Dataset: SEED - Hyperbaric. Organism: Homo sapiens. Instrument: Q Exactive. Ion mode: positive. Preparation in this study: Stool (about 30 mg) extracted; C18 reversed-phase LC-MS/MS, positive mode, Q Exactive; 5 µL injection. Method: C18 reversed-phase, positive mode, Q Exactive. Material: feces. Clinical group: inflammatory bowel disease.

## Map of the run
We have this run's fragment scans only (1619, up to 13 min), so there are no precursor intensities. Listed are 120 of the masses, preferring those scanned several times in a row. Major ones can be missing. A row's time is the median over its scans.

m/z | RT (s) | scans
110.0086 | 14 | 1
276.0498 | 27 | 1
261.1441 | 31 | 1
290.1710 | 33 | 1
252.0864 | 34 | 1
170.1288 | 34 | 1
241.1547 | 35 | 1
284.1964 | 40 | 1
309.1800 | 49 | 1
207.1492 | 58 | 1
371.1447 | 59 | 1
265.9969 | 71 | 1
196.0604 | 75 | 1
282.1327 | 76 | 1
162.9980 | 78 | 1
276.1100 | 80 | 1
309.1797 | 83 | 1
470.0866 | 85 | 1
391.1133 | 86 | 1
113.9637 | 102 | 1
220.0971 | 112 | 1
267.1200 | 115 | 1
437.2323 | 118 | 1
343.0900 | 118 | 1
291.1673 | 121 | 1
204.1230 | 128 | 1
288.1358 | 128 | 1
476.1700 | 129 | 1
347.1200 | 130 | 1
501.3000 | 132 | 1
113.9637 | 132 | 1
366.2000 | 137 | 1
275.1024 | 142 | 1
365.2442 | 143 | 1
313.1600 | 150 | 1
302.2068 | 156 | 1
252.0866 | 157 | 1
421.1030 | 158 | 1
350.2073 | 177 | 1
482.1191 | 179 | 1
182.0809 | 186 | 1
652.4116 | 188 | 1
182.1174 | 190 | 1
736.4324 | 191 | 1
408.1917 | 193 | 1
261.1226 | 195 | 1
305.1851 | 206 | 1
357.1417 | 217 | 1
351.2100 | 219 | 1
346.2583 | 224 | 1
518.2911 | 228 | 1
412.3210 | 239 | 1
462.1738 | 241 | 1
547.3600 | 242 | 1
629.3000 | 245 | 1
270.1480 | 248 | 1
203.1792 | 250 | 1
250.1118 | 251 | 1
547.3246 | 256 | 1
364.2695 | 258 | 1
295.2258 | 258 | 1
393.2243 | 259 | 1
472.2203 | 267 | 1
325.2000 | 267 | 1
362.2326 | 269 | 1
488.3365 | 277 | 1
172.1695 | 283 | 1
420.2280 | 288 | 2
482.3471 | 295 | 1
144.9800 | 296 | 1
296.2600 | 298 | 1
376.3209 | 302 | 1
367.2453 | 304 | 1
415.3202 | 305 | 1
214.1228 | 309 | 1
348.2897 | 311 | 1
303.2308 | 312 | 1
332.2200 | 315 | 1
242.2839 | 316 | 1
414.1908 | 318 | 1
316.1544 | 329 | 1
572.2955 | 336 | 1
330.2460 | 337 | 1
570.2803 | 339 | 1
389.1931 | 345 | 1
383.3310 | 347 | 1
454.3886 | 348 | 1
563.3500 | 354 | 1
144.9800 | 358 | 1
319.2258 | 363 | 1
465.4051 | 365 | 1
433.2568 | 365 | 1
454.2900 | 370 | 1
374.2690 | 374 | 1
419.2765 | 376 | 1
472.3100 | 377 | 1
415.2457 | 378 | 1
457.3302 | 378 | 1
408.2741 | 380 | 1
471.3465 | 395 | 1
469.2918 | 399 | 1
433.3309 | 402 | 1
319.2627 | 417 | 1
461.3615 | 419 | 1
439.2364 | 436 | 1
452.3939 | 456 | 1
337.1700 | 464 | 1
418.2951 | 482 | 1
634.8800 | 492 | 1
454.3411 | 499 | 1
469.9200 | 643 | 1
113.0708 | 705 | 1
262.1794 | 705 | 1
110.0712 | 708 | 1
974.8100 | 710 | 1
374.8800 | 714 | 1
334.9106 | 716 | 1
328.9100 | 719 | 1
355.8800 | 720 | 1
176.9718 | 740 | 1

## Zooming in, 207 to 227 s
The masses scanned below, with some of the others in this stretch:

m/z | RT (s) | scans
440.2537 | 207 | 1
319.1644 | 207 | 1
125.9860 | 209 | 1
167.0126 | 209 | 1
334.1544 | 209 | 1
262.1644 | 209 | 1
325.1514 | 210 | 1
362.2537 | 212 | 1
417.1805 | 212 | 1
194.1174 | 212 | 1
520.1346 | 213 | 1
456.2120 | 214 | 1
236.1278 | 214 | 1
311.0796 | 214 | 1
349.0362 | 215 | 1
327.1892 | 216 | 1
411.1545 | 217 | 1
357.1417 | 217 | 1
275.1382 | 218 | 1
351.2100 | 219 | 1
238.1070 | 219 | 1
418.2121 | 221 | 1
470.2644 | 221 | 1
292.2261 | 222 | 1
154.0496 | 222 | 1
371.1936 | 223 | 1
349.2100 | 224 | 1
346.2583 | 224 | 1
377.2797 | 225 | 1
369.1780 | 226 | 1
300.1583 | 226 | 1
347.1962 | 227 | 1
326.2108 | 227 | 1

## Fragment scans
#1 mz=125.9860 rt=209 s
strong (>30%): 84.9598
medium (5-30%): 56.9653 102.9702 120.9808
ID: Reads as calcium adduct ion (CaC3H4NO2+). Confidence 0.65.

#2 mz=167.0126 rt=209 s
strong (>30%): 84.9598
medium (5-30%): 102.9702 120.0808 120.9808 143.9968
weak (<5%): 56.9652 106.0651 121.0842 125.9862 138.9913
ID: Likely inorganic or metal-containing ion. Confidence 0.80.

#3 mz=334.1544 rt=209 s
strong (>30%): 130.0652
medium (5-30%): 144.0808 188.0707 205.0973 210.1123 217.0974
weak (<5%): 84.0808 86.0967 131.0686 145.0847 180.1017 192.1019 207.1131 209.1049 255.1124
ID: Level 2: C20H19N3O2 | [M+H]+ | c12ccccc1[nH]cc2CC(NCc1c[nH]c2ccccc12)C(=O)O Regioisomers cannot be ruled out by MS2.
Peaks: 130.0652 C9H8N+ indolylmethyl (quinolinium); 144.0808 C10H10N+; 188.0707 C11H10NO2+; 205.0973 C11H13N2O2+; 217.0974 C12H13N2O2+

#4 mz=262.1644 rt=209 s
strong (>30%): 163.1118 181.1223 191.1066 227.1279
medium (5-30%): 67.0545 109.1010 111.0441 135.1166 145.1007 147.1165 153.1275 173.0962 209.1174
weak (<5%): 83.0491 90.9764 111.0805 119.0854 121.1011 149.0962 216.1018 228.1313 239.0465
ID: C12H24NO5+; most likely C12H20O5 as [M+NH4]+. No structure assigned. Confidence 0.99.
Peaks: 67.0545 C5H7+; 109.1010 C8H13+; 111.0441 C6H7O2+; 111.0805 C7H11O+; 135.1166 C10H15+; 145.1007 C11H13+; 147.1165 C11H15+; 153.1275 C10H17O+; 163.1118 C11H15O+; 173.0962 C12H13O+; 181.1223 C11H17O2+; 191.1066 C12H15O2+; 209.1174 C12H17O3+; 227.1279 C12H19O4+

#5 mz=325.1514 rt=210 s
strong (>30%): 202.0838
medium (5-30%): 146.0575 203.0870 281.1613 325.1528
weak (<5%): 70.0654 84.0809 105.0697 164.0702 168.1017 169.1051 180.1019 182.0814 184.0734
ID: C17H22N2NaO3+; most likely C17H22N2O3 as [M+Na]+. No structure assigned. Confidence 0.72.
Peaks: 146.0575 C7H9NNaO+; 202.0838 C10H13NNaO2+; 281.1613 C16H22N2NaO+; 325.1528 C17H22N2NaO3+ (precursor)

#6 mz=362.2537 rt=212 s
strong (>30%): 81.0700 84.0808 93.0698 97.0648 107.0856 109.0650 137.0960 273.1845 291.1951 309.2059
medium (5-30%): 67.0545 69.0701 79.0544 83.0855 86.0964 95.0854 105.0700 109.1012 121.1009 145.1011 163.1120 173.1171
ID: Ion formula C18H36NO6+; adduct and structure open. Confidence 1.00.
Peaks: 67.0545 C5H7+; 69.0701 C5H9+; 79.0544 C6H7+; 81.0700 C6H9+; 83.0855 C6H11+; 93.0698 C7H9+; 95.0854 C7H11+; 97.0648 C6H9O+; 105.0700 C8H9+; 107.0856 C8H11+; 109.0650 C7H9O+; 109.1012 C8H13+; 121.1009 C9H13+; 137.0960 C9H13O+; 145.1011 C11H13+; 163.1120 C11H15O+; 173.1171 C9H17O3+; 273.1845 C18H25O2+; 291.1951 C18H27O3+; 309.2059 C18H29O4+

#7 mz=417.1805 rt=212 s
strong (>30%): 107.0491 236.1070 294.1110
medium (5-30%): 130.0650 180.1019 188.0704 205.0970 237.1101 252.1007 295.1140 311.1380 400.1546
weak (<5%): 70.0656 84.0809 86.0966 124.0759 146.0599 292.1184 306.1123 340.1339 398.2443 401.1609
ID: C25H25N2O4+; most likely C25H24N2O4 as [M+H]+. No structure assigned. Confidence 0.82.
Peaks: 84.0809 C5H10N+; 86.0966 C5H12N+; 107.0491 C7H7O+; 130.0650 C9H8N+; 180.1019 C10H14NO2+; 188.0704 C11H10NO2+; 205.0970 C11H13N2O2+; 236.1070 C16H14NO+; 311.1380 C18H19N2O3+; 400.1546 C25H22NO4+

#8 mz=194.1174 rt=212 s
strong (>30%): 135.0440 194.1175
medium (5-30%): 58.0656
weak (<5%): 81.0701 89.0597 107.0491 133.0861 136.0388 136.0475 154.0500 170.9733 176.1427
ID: [M]+ of C11H16NO2; best candidate, uncertain: (4-carboxyphenyl)methyl-trimethylazanium, C[N+](C)(C)Cc1ccc(C(=O)O)cc1. Confidence 0.57.
Ranked candidates for C11H16NO2 [M]+: (4-carboxyphenyl)methyl-trimethylazanium, C[N+](C)(C)Cc1ccc(C(=O)O)cc1 57%; (3-carboxyphenyl)methyl-trimethylazanium, C[N+](C)(C)Cc1cccc(C(=O)O)c1 6%; not listed 37%
Peaks: 58.0656 C3H8N+; 107.0491 C7H7O+; 135.0440 C8H7O2+; 194.1175 C11H16NO2+ (precursor)

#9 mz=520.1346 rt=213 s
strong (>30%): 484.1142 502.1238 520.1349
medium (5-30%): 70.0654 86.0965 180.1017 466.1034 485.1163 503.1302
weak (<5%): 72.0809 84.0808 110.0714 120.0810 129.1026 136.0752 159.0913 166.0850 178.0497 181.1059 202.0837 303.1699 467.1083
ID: Tentative formulas, best first: C26H22N3O9+, score 0.48. Mass differences fit H2O to 502.1238, 2 H2O to 484.1142, 3 H2O to 466.1034. By mass alone: 129.1026 C6H13N2O+, 86.0965 C5H12N+, 84.0808 C5H10N+, 72.0809 C4H10N+, 70.0654 C4H8N+.

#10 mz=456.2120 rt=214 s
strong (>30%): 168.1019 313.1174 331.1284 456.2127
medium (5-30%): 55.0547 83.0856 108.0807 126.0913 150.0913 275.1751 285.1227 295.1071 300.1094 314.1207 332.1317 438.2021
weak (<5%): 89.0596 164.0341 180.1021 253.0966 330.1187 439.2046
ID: C24H30N3O6+; most likely C24H29N3O6 as [M+H]+. No structure assigned. Confidence 0.90.
Peaks: 55.0547 C4H7+; 83.0856 C6H11+; 108.0807 C7H10N+; 126.0913 C7H12NO+; 150.0913 C9H12NO+; 164.0341 C8H6NO3+; 168.1019 C9H14NO2+; 180.1021 C10H14NO2+; 275.1751 C16H23N2O2+; 285.1227 C16H17N2O3+; 295.1071 C17H15N2O3+; 300.1094 C16H16N2O4+•; 313.1174 C17H17N2O4+; 331.1284 C17H19N2O5+; 438.2021 C24H28N3O5+; 456.2127 C24H30N3O6+ (precursor)

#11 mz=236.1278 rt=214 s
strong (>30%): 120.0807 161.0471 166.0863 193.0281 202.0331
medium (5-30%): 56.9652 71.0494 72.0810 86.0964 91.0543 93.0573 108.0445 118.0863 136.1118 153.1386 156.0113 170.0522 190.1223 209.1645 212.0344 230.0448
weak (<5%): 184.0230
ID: [M+H]+ of C13H17NO3; best candidate, uncertain: Phe-C4:0, CCCC(=O)NC(Cc1ccccc1)C(=O)O. Confidence 0.52. Likely class: Carboxylic acids and derivatives.
Ranked candidates for C13H17NO3 [M+H]+: Phe-C4:0, CCCC(=O)NC(Cc1ccccc1)C(=O)O 52%; 2-(2-methylpropanoylamino)-3-phenylpropanoic acid, CC(C)C(=O)NC(Cc1ccccc1)C(=O)O 8%; not listed 40%
Peaks: 71.0494 C4H7O+; 72.0810 C4H10N+; 86.0964 C5H12N+; 91.0543 C7H7+; 108.0445 C6H6NO+; 118.0863 C5H12NO2+; 120.0807 C8H10N+; 136.1118 C9H14N+; 161.0471 C9H7NO2+•; 166.0863 C9H12NO2+; 190.1223 C12H16NO+

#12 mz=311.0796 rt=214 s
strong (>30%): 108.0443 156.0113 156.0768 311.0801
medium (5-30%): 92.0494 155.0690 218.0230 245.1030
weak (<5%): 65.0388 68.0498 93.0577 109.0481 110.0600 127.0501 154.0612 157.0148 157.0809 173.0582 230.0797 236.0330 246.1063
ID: Sulfadimethoxine, C12H14N4O4S, [M+H]+, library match (level 2). SMILES COc1cc(NS(=O)(=O)c2ccc(N)cc2)nc(OC)n1 Could also be Sulfadoxine (COc1ncnc(NS(=O)(=O)c2ccc(N)cc2)c1OC). (Benzenoids > Benzene and substituted derivatives).
Peaks: 65.0388 C5H5+; 92.0494 C6H6N+; 108.0443 C6H6NO+; 110.0600 C6H8NO+; 127.0501 C5H7N2O2+; 154.0612 C6H8N3O2+; 156.0113 C6H6NO2S+; 156.0768 C6H10N3O2+; 218.0230 C6H8N3O4S+; 245.1030 C12H13N4O2+; 311.0801 C12H15N4O4S+ (precursor)

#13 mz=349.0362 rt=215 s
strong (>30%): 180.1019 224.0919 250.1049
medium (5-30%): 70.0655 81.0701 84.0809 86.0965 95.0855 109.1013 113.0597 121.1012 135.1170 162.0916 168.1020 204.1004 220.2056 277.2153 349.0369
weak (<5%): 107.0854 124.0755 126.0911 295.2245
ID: Elutes with scan 12, and the two masses fit one molecule, C12H14N4O4S, as [M+H]+ there and [M+K]+ here. [M+K]+ of C12H14N4O4S; best candidate, uncertain: Sulfadimethoxine, COc1cc(NS(=O)(=O)c2ccc(N)cc2)nc(OC)n1. Confidence 0.69. Likely class: Benzene and substituted derivatives. Another ion of the same compound would help confirm this.
Peaks: 70.0655 C4H8N+; 81.0701 C6H9+; 84.0809 C5H10N+; 95.0855 C7H11+; 107.0854 C8H11+; 109.1013 C8H13+; 113.0597 C6H9O2+; 121.1012 C9H13+; 124.0755 C7H10NO+; 126.0911 C7H12NO+; 162.0916 C10H12NO+; 168.1020 C9H14NO2+; 180.1019 C10H14NO2+; 224.0919 C11H14NO4+; 250.1049 C11H14N4O3+•; 349.0369 C12H14KN4O4S+ (precursor)

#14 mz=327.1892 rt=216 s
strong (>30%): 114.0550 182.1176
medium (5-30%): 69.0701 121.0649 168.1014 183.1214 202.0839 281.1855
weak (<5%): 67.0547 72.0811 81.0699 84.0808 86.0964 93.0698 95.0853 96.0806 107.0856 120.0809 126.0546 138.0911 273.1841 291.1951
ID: C16H27N2O5+; most likely C16H26N2O5 as [M+H]+. No structure assigned. Confidence 0.90. Likely class: Carboxylic acids and derivatives.
Peaks: 69.0701 C5H9+; 72.0811 C4H10N+; 114.0550 C5H8NO2+; 121.0649 C8H9O+; 126.0546 C6H8NO2+; 168.1014 C9H14NO2+; 182.1176 C10H16NO2+; 281.1855 C15H25N2O3+

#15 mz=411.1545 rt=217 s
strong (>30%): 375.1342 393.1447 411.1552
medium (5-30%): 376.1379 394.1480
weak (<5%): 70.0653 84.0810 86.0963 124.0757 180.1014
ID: Best ion formula, uncertain: C22H23N2O6+. Confidence 0.81.
Peaks: 84.0810 C5H10N+; 180.1014 C10H14NO2+; 375.1342 C22H19N2O4+; 393.1447 C22H21N2O5+; 411.1552 C22H23N2O6+ (precursor)

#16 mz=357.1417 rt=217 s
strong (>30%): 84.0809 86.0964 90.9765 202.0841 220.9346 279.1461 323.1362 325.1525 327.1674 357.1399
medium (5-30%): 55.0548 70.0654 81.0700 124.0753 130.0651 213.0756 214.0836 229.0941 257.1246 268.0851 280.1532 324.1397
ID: Best ion formula, uncertain: C17H22N2NaO5+. Another ion of the same compound would help confirm this. Confidence 0.77.
Peaks: 55.0548 C4H7+; 70.0654 C4H8N+; 81.0700 C6H9+; 84.0809 C5H10N+; 86.0964 C5H12N+; 124.0753 C7H10NO+; 130.0651 C9H8N+; 202.0841 C10H13NNaO2+; 213.0756 C10H13O5+; 214.0836 C11H13NNaO2+; 229.0941 C11H14N2NaO2+; 279.1461 C16H20N2NaO+; 280.1532 C15H22NO4+; 357.1399 C17H22N2NaO5+ (precursor)

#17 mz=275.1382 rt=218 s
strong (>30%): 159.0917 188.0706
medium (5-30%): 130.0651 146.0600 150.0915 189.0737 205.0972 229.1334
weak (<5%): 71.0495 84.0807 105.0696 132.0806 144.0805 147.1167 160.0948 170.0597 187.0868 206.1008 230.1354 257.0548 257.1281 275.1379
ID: C15H19N2O3+; most likely C15H18N2O3 as [M+H]+. No structure assigned. Confidence 1.00. Likely class: Carboxylic acids and derivatives.
Ranked candidates for C15H18N2O3 [M+H]+: 3-(1H-indol-3-yl)-2-(2-methylpropanamido)propanoic acid, CC(C)C(=O)NC(Cc1c[nH]c2ccccc12)C(=O)O 7%; C4:0 N-Acyl Tryptophan, CCCC(=O)NC(Cc1c[nH]c2ccccc12)C(=O)O (in silico) 5%; not listed 88%
Peaks: 130.0651 C9H8N+; 132.0806 C9H10N+; 146.0600 C9H8NO+; 150.0915 C9H12NO+; 159.0917 C10H11N2+; 170.0597 C11H8NO+; 187.0868 C11H11N2O+; 188.0706 C11H10NO2+; 205.0972 C11H13N2O2+; 229.1334 C14H17N2O+; 275.1379 C15H19N2O3+ (precursor)

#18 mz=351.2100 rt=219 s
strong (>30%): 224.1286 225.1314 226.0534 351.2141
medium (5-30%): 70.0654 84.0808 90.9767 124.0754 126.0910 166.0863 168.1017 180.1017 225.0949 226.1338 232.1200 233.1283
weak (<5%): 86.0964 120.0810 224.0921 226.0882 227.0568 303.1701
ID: By mass alone: 84.0808 C5H10N+, 70.0654 C4H8N+.

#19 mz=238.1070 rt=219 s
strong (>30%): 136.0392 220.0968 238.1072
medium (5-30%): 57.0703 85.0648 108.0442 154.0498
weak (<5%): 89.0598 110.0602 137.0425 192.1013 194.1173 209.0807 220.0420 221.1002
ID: Level 3: related to the [M+H]+ ion of N-Acetyl Mesalazine, CC(=O)Nc1ccc(O)c(C(=O)O)c1, with +C3H6 (+42.0470 Da). Formula C12H15NO4, [M+H]+. The scaffold is a hypothesis.
Peaks: 108.0442 C6H6NO+; 136.0392 C7H6NO2+; 154.0498 C7H8NO3+; 192.1013 C11H14NO2+; 194.1173 C11H16NO2+; 220.0968 C12H14NO3+; 238.1072 C12H16NO4+ (precursor)

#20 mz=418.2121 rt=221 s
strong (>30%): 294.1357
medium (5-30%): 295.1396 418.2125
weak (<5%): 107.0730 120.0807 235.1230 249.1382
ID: No annotation.

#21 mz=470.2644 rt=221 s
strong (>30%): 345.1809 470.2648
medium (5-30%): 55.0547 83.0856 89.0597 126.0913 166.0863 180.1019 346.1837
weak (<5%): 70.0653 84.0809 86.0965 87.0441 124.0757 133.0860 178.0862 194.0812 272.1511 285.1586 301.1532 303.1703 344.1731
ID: Tentative formulas, best first: C26H36N3O5+, score 0.47. By mass alone: 126.0913 C7H12NO+, 89.0597 C4H9O2+, 83.0856 C6H11+, 55.0547 C4H7+.

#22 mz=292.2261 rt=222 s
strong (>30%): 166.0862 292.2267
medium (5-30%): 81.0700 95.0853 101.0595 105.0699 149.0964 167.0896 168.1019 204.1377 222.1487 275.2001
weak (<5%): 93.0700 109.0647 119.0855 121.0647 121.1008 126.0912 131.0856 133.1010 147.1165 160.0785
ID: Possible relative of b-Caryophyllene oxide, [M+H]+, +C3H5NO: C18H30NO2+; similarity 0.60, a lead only. Tentative formulas, best first: C18H30NO2+, score 0.81. If C18H30NO2+: assigned product ions: 275.2001 C18H27O2+, 222.1487 C13H20NO2+, 204.1377 C13H18NO+, 168.1019 C9H14NO2+, 166.0862 C9H12NO2+, 149.0964 C10H13O+, 147.1165 C11H15+, 133.1010 C10H13+, 131.0856 C10H11+, 121.1008 C9H13+, 121.0647 C8H9O+, 119.0855 C9H11+, 109.0647 C7H9O+, 105.0699 C8H9+, 101.0595 C5H9O2+, 95.0853 C7H11+, 93.0700 C7H9+, 81.0700 C6H9+. Mass differences fit NH3 to 275.2001.

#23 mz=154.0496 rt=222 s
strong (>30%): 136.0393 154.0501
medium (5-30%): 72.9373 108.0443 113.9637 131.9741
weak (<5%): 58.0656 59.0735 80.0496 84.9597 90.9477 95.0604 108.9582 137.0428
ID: Ion formula C7H8NO3+; adduct and structure open. Confidence 1.00. Likely class: Benzene and substituted derivatives. Possibly formed in the source.
Peaks: 80.0496 C5H6N+; 108.0443 C6H6NO+; 136.0393 C7H6NO2+; 154.0501 C7H8NO3+ (precursor)

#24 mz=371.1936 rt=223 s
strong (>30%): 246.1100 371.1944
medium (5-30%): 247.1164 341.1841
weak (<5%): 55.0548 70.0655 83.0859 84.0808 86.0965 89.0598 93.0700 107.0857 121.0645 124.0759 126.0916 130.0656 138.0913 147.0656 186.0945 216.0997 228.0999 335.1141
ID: Best ion formula, uncertain: C19H28N2NaO4+. Confidence 0.67.
Peaks: 70.0655 C4H8N+; 84.0808 C5H10N+; 86.0965 C5H12N+; 93.0700 C7H9+; 124.0759 C7H10NO+; 126.0916 C7H12NO+; 130.0656 C9H8N+; 138.0913 C8H12NO+; 147.0656 C6H11O4+; 216.0997 C11H15NNaO2+; 228.0999 C12H15NNaO2+; 246.1100 C12H17NNaO3+; 341.1841 C18H26N2NaO3+; 371.1944 C19H28N2NaO4+ (precursor)

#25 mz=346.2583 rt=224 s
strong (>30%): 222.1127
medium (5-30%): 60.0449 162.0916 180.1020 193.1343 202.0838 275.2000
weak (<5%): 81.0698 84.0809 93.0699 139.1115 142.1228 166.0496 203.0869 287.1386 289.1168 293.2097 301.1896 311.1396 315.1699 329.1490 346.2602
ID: Best ion formula, uncertain: C18H36NO5+. The call may need more than this one scan. Some main peaks are unassigned, so the spectrum may be mixed.

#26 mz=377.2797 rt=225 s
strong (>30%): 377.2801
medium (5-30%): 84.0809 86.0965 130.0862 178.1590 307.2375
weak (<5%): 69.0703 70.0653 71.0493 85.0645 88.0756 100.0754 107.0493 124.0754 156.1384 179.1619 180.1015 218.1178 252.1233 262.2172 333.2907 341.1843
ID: Best ion formula, uncertain: C22H37N2O3+. Confidence 0.88.
Peaks: 69.0703 C5H9+; 84.0809 C5H10N+; 85.0645 C5H9O+; 86.0965 C5H12N+; 100.0754 C5H10NO+; 107.0493 C7H7O+; 124.0754 C7H10NO+; 130.0862 C6H12NO2+; 156.1384 C9H18NO+; 178.1590 C12H20N+; 180.1015 C10H14NO2+; 218.1178 C13H16NO2+; 262.2172 C17H28NO+; 307.2375 C18H31N2O2+; 333.2907 C21H37N2O+; 377.2801 C22H37N2O3+ (precursor)

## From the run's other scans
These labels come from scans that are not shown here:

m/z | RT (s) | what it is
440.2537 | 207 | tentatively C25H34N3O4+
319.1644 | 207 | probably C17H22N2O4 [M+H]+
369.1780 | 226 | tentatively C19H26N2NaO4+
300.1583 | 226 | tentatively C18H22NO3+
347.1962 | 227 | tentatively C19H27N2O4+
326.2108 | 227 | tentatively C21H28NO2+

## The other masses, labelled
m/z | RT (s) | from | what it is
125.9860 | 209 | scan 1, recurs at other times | probably a calcium adduct ion (perhaps background, or a peak's tail)
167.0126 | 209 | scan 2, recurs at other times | probably an inorganic or metal-containing ion (perhaps background, or a peak's tail)
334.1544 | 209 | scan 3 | putatively O=C(O)C(Cc1c[nH]c2ccccc12)NCc1c[nH]c2ccccc12, C20H19N3O2 [M+H]+
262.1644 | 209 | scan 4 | probably C12H20O5 [M+NH4]+
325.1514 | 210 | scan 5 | probably C17H22N2O3 [M+Na]+
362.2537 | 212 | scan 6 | C18H36NO6+
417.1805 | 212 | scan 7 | probably C25H24N2O4 [M+H]+
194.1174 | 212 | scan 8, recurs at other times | tentatively (4-carboxyphenyl)methyl-trimethylazanium, C11H16NO2 [M]+, usually a lab contaminant (perhaps background, or a peak's tail)
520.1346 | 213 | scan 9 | not assigned
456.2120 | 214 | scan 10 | probably C24H29N3O6 [M+H]+
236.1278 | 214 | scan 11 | tentatively Phe-C4:0, C13H17NO3 [M+H]+
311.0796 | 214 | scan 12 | putatively Sulfadimethoxine or an isomer, C12H14N4O4S [M+H]+, often an added standard
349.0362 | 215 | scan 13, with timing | probably [M+K]+ of the molecule that gives 311.0796 (putatively Sulfadimethoxine or an isomer), often an added standard
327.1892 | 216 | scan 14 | probably C16H26N2O5 [M+H]+
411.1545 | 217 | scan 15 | tentatively C22H23N2O6+
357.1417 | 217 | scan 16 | tentatively C17H22N2NaO5+
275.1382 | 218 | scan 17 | probably C15H18N2O3 [M+H]+
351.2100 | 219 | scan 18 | not assigned
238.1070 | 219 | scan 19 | probably C12H15NO4 [M+H]+
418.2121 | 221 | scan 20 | not assigned
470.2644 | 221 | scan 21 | not assigned
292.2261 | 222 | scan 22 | not assigned
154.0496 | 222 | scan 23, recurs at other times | C7H8NO3+ (perhaps background, or a peak's tail)
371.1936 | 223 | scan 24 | tentatively C19H28N2NaO4+
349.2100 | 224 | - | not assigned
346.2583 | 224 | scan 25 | tentatively C18H36NO5+ (the spectrum may be mixed)
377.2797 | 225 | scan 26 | tentatively C22H37N2O3+

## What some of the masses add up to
- At 214 s, 2 masses probably come from one molecule, putatively Sulfadimethoxine or an isomer (C12H14N4O4S), often an added standard: 311.0796 [M+H]+ and 349.0362 [M+K]+.